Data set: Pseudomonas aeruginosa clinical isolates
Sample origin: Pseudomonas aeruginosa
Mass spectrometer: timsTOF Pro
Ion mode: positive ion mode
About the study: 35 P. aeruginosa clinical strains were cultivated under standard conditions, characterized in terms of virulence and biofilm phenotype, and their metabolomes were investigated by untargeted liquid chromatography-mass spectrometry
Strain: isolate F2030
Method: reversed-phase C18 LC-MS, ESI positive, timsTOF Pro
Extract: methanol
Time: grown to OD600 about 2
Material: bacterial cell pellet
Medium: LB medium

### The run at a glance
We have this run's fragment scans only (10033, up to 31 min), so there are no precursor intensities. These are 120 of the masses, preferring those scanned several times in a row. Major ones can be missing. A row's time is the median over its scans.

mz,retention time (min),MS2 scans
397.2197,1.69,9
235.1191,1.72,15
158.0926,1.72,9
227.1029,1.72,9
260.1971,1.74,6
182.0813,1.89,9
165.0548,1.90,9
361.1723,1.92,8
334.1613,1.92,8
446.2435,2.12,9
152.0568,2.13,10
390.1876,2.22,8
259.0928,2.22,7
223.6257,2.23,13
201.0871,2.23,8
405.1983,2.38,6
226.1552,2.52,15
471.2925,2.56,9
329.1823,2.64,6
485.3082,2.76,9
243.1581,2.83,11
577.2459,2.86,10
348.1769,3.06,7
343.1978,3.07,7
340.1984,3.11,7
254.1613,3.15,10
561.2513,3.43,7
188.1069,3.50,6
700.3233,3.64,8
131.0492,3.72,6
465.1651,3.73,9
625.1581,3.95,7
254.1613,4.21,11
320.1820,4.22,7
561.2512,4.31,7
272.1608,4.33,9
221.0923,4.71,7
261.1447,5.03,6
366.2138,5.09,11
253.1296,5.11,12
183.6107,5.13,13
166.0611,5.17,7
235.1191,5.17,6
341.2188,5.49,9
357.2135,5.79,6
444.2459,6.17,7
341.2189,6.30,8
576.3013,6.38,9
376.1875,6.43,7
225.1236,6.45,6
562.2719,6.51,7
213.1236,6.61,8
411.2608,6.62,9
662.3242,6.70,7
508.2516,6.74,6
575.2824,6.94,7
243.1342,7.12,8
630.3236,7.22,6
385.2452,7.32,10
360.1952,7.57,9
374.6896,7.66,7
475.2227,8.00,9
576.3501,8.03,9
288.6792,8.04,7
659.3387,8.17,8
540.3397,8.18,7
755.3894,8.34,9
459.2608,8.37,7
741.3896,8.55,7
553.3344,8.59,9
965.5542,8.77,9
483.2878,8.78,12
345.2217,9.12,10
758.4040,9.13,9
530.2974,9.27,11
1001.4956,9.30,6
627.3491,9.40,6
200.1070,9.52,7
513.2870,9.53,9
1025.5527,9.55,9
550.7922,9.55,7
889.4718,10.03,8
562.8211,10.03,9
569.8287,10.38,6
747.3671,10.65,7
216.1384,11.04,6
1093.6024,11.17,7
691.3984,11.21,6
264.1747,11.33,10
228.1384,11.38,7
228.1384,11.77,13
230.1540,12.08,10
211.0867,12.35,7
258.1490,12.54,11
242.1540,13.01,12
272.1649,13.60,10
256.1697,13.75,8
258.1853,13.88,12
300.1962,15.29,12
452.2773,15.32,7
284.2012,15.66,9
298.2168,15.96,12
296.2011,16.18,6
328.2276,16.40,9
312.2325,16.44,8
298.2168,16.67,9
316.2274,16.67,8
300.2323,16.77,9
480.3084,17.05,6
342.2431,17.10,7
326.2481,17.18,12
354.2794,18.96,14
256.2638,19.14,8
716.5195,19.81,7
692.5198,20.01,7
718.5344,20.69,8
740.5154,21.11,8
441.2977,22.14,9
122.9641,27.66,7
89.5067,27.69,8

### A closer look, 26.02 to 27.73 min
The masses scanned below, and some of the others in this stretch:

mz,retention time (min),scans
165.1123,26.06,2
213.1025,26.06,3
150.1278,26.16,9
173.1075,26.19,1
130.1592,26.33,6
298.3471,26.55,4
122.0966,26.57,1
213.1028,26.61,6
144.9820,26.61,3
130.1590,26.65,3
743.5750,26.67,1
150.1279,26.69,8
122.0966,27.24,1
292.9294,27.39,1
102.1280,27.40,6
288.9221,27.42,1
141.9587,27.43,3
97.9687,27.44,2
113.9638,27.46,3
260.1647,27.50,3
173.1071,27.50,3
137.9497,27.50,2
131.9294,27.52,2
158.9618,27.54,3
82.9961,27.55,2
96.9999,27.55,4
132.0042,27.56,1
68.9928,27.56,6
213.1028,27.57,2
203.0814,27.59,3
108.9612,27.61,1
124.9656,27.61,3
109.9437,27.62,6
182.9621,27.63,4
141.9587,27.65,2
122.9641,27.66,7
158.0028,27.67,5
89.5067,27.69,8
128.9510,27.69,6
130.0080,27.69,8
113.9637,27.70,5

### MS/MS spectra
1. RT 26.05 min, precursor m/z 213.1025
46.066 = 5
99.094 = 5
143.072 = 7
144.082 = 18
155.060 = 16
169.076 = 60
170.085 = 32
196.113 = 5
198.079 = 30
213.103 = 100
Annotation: Tentative: Harmine (C13H12N2O, [M+H]+), COc1ccc2c(c1)[nH]c1c(C)nccc12, or a close isomer. Belongs to Alkaloids and derivatives / Harmala alkaloids.

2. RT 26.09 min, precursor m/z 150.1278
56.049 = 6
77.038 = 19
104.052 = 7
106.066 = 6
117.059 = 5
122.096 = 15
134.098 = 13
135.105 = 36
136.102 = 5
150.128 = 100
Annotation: Ion formula C10H16N+; adduct and structure open. (p = 1.00)

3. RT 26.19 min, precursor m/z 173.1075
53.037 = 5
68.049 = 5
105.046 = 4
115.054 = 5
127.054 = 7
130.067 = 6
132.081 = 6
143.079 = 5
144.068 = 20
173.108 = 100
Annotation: Ion formula C11H13N2+; adduct and structure open. (p = 0.92)

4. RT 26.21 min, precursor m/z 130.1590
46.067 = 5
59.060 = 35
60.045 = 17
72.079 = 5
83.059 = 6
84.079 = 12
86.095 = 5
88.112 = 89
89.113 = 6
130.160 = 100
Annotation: Ion formula C8H20N+; adduct and structure open. (p = 0.99) Class: Organonitrogen compounds.

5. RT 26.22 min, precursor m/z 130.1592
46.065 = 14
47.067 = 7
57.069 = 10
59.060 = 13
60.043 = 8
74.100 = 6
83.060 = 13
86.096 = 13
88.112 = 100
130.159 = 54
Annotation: Ion formula C8H20N+; adduct and structure open. (p = 1.00) Class: Organonitrogen compounds.

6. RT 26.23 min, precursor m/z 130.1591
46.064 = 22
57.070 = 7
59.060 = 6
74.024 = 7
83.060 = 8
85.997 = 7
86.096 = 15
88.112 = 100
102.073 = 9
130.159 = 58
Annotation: Ion formula C8H20N+; adduct and structure open. (p = 1.00) Class: Organonitrogen compounds.

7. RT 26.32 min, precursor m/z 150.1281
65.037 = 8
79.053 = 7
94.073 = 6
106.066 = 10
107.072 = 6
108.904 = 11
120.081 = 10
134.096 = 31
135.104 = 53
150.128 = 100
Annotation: Ion formula C10H16N+; adduct and structure open. (p = 1.00)

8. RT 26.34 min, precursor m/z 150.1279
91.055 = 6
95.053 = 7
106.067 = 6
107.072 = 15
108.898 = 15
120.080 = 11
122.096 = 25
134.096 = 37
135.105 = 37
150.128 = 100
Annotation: Ion formula C10H16N+; adduct and structure open. (p = 0.99)

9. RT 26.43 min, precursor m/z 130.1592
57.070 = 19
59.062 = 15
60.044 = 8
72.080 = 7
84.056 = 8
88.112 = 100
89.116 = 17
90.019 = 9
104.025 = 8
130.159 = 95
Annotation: Ion formula C8H20N+; adduct and structure open. (p = 0.99) Class: Organonitrogen compounds.

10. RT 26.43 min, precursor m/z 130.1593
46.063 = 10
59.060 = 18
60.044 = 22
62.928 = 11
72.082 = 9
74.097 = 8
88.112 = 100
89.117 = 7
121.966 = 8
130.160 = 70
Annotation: Ion formula C8H20N+; adduct and structure open. (p = 0.99) Class: Organonitrogen compounds.

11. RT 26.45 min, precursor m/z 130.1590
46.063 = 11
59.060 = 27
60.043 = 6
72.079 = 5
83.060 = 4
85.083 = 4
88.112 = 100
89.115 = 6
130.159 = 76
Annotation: Ion formula C8H20N+; adduct and structure open. (p = 0.99) Class: Organonitrogen compounds.

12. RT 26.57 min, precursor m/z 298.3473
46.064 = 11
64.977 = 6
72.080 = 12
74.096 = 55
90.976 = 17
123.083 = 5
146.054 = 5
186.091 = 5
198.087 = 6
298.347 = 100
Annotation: Ion formula C20H44N+; adduct and structure open. (p = 0.98) Class: Organonitrogen compounds.

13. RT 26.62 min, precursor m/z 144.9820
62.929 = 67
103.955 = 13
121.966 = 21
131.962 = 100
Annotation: Likely inorganic or metal-containing ion. (p = 0.80)

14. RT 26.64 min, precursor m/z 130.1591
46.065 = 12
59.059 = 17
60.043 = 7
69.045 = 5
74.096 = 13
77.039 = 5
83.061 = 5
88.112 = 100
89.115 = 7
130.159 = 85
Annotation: Ion formula C8H20N+; adduct and structure open. (p = 0.99) Class: Organonitrogen compounds.

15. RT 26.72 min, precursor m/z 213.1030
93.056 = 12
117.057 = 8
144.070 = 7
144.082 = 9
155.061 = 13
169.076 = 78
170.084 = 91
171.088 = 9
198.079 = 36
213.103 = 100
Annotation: Harmine, C13H12N2O, [M+H]+, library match (level 2). SMILES COc1ccc2c(c1)[nH]c1c(C)nccc12 Stereochemistry is not determined. (Alkaloids and derivatives / Harmala alkaloids)

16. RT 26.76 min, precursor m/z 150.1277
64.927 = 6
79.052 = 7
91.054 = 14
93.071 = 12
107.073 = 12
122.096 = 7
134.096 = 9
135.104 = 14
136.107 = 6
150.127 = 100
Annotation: Ion formula C10H16N+; adduct and structure open. (p = 0.91)

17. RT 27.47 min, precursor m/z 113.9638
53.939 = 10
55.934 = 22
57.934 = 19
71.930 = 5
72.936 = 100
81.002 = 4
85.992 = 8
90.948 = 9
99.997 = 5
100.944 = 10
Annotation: Likely inorganic or metal-containing ion. (p = 0.80)

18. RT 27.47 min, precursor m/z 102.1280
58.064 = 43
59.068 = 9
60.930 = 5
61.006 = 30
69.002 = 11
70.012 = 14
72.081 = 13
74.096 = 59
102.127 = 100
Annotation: Precursor loses C2H4 to 74.096. Likely formula C6H15N ([M+H]+, ion C6H16N+).

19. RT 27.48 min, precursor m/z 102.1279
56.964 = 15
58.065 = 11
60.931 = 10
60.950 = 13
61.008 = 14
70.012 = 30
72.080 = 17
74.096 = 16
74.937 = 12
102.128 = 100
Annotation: Precursor loses C2H4 to 74.096. Likely formula C6H15N ([M+H]+, ion C6H16N+).

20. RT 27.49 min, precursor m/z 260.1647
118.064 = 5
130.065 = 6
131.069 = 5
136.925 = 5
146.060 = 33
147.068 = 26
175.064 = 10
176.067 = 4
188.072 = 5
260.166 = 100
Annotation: [M+H]+ of C16H21NO2; best candidate, uncertain: 2-heptyl-3-hydroxy-4(1H)-Quinolone, CCCCCCCc1nc2ccccc2c(O)c1O. A better scan would help confirm this. (p = 0.52).
Ranked candidates for C16H21NO2 [M+H]+: 2-heptyl-3-hydroxy-4(1H)-Quinolone, CCCCCCCc1nc2ccccc2c(O)c1O: 52% | none of these: 48%

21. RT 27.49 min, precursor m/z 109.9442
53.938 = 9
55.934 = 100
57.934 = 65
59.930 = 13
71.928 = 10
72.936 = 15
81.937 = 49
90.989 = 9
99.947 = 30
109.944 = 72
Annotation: Likely inorganic or metal-containing ion. (p = 0.80)

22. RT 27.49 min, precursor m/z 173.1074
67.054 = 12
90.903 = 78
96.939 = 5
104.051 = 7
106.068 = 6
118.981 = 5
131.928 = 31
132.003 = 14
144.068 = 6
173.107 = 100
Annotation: Tentative composition C11H13N2+. A better scan would help confirm this. Some main peaks are unassigned, so the spectrum may be mixed.

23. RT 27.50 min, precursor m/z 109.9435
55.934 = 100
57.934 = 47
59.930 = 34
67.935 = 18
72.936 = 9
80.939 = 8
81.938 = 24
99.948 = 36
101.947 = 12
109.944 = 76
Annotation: Likely inorganic or metal-containing ion. (p = 0.80)

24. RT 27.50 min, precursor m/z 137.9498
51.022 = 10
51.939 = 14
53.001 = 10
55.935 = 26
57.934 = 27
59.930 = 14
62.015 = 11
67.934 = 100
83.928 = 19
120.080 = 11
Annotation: Likely inorganic or metal-containing ion. (p = 0.65)

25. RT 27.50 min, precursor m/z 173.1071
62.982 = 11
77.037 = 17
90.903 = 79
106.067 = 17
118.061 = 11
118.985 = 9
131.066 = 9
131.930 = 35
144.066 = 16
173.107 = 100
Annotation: Tentative composition C11H13N2+. A better scan would help confirm this. Some main peaks are unassigned, so the spectrum may be mixed.

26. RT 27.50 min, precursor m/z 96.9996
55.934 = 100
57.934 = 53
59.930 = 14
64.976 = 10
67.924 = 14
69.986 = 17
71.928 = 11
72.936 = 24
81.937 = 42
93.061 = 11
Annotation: Likely inorganic or metal-containing ion. (p = 0.80)

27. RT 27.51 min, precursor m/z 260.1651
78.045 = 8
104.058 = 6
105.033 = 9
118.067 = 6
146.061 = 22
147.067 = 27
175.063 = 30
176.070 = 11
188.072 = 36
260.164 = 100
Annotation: [M+H]+ of C16H21NO2; best candidate, uncertain: 2-heptyl-3-hydroxy-4(1H)-Quinolone, CCCCCCCc1nc2ccccc2c(O)c1O. (p = 0.56). Class: Quinolines and derivatives.
Ranked candidates for C16H21NO2 [M+H]+: 2-heptyl-3-hydroxy-4(1H)-Quinolone, CCCCCCCc1nc2ccccc2c(O)c1O: 56% | none of these: 44%

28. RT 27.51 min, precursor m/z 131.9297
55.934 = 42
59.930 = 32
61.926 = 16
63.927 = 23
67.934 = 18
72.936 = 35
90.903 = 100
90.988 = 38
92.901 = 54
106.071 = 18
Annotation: Likely inorganic or metal-containing ion. (p = 0.80)

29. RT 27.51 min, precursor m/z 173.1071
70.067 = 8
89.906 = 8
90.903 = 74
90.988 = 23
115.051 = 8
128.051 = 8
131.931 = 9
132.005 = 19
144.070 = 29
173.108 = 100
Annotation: Tentative composition C11H13N2+. A better scan would help confirm this. Some main peaks are unassigned, so the spectrum may be mixed.

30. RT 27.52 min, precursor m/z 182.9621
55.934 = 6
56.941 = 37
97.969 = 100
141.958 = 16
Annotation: Likely inorganic or metal-containing ion. (p = 0.80)

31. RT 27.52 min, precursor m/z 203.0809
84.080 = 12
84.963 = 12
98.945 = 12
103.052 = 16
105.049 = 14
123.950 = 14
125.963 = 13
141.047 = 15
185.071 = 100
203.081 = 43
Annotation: Precursor loses H2O to 185.071. Tentative composition C11H11N2O2+. A better scan would help confirm this.

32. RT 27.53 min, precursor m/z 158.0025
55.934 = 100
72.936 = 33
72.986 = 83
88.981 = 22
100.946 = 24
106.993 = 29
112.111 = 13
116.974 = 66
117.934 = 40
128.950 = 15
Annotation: Likely inorganic or metal-containing ion. (p = 0.65)

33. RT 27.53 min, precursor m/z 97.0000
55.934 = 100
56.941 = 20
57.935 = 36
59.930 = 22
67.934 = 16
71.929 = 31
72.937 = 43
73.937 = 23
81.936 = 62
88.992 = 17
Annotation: Likely inorganic or metal-containing ion. (p = 0.80)

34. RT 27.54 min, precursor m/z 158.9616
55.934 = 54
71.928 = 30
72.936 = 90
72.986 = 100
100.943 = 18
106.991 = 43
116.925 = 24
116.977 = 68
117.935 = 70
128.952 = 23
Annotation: Likely salt cluster ion. (p = 0.80)

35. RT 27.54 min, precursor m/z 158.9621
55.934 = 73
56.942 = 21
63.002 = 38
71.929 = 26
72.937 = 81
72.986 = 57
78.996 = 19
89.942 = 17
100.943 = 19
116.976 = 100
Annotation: Likely salt cluster ion. (p = 0.80)

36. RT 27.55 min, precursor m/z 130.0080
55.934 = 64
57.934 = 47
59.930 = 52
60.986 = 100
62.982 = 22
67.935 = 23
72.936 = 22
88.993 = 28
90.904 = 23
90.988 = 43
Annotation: Likely inorganic or metal-containing ion. (p = 0.80)

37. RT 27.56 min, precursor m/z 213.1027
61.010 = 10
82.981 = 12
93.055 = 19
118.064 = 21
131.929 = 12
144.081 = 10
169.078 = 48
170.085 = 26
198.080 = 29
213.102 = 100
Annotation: Ion formula C13H13N2O+; adduct and structure open.

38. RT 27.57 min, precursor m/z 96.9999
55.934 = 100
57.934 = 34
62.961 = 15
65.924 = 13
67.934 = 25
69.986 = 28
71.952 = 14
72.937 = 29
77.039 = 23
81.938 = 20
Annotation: Likely inorganic or metal-containing ion. (p = 0.80)

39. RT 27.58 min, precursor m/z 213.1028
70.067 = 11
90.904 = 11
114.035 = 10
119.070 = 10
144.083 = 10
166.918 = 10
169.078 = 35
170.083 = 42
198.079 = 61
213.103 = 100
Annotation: Ion formula C13H13N2O+; adduct and structure open. A better scan would help confirm this.

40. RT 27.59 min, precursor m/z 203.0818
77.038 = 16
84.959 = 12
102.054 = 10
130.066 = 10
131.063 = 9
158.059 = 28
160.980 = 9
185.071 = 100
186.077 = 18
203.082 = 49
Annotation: Precursor loses H2O to 185.071, CH3NO to 158.059. [M+H]+ of C11H10N2O2; best candidate, uncertain: Vasicinone, O=c1c2ccccc2nc2n1CCC2O. (p = 0.61).
Ranked candidates for C11H10N2O2 [M+H]+: Vasicinone, O=c1c2ccccc2nc2n1CCC2O: 61% | none of these: 39%

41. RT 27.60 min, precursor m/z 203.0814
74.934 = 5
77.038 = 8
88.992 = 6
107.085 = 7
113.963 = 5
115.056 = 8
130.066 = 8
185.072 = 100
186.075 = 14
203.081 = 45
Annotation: Precursor loses H2O to 185.072. [M+H]+ of C11H10N2O2, probably Vasicinone, O=c1c2ccccc2nc2n1CCC2O. (p = 0.82). Class: Diazanaphthalenes. A better scan would help confirm this.
Ranked candidates for C11H10N2O2 [M+H]+: Vasicinone, O=c1c2ccccc2nc2n1CCC2O: 82% | none of these: 18%

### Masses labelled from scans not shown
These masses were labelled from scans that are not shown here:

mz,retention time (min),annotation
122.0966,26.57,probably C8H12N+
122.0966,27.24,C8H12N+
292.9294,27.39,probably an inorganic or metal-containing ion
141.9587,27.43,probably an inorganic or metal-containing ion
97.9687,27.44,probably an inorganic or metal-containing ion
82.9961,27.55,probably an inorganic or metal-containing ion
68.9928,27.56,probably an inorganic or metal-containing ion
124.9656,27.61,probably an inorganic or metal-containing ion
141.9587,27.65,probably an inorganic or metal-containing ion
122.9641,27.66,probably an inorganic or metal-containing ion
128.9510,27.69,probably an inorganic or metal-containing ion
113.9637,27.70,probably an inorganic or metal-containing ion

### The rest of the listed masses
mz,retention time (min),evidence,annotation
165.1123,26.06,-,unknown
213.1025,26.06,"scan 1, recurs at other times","tentatively Harmine or an isomer, C13H12N2O [M+H]+ (perhaps background, or a peak's tail)"
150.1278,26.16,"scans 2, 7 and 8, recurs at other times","C10H16N+ (perhaps background, or a peak's tail)"
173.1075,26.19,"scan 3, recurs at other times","C11H13N2+ (perhaps background, or a peak's tail)"
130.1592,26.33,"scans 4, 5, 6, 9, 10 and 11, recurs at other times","C8H20N+ (perhaps background, or a peak's tail)"
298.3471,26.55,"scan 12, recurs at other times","C20H44N+ (perhaps background, or a peak's tail)"
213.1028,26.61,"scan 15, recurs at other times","putatively Harmine, C13H12N2O [M+H]+ (perhaps background, or a peak's tail)"
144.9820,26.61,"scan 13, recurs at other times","probably an inorganic or metal-containing ion (perhaps background, or a peak's tail)"
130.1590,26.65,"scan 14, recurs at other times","C8H20N+ (perhaps background, or a peak's tail)"
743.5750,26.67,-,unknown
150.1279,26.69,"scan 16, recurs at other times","C10H16N+ (perhaps background, or a peak's tail)"
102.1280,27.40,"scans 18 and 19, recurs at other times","probably C6H15N [M+H]+ (perhaps background, or a peak's tail)"
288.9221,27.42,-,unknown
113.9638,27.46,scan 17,probably an inorganic or metal-containing ion
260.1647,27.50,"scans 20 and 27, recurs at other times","tentatively 2-heptyl-3-hydroxy-4(1H)-Quinolone, C16H21NO2 [M+H]+ (perhaps background, or a peak's tail)"
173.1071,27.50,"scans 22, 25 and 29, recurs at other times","tentatively C11H13N2+ (the spectrum may be mixed) (perhaps background, or a peak's tail)"
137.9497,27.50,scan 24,probably an inorganic or metal-containing ion
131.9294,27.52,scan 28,probably an inorganic or metal-containing ion
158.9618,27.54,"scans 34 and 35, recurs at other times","probably a salt cluster ion (perhaps background, or a peak's tail)"
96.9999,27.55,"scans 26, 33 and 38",probably an inorganic or metal-containing ion
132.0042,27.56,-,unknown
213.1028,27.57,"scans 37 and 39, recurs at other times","probably C13H13N2O+ (perhaps background, or a peak's tail)"
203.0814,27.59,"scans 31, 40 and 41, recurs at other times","likely Vasicinone, C11H10N2O2 [M+H]+ (perhaps background, or a peak's tail)"
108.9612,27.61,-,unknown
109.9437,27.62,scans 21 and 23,probably an inorganic or metal-containing ion
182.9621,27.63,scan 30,probably an inorganic or metal-containing ion
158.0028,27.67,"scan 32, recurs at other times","probably an inorganic or metal-containing ion (perhaps background, or a peak's tail)"
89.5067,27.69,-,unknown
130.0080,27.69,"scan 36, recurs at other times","probably an inorganic or metal-containing ion (perhaps background, or a peak's tail)"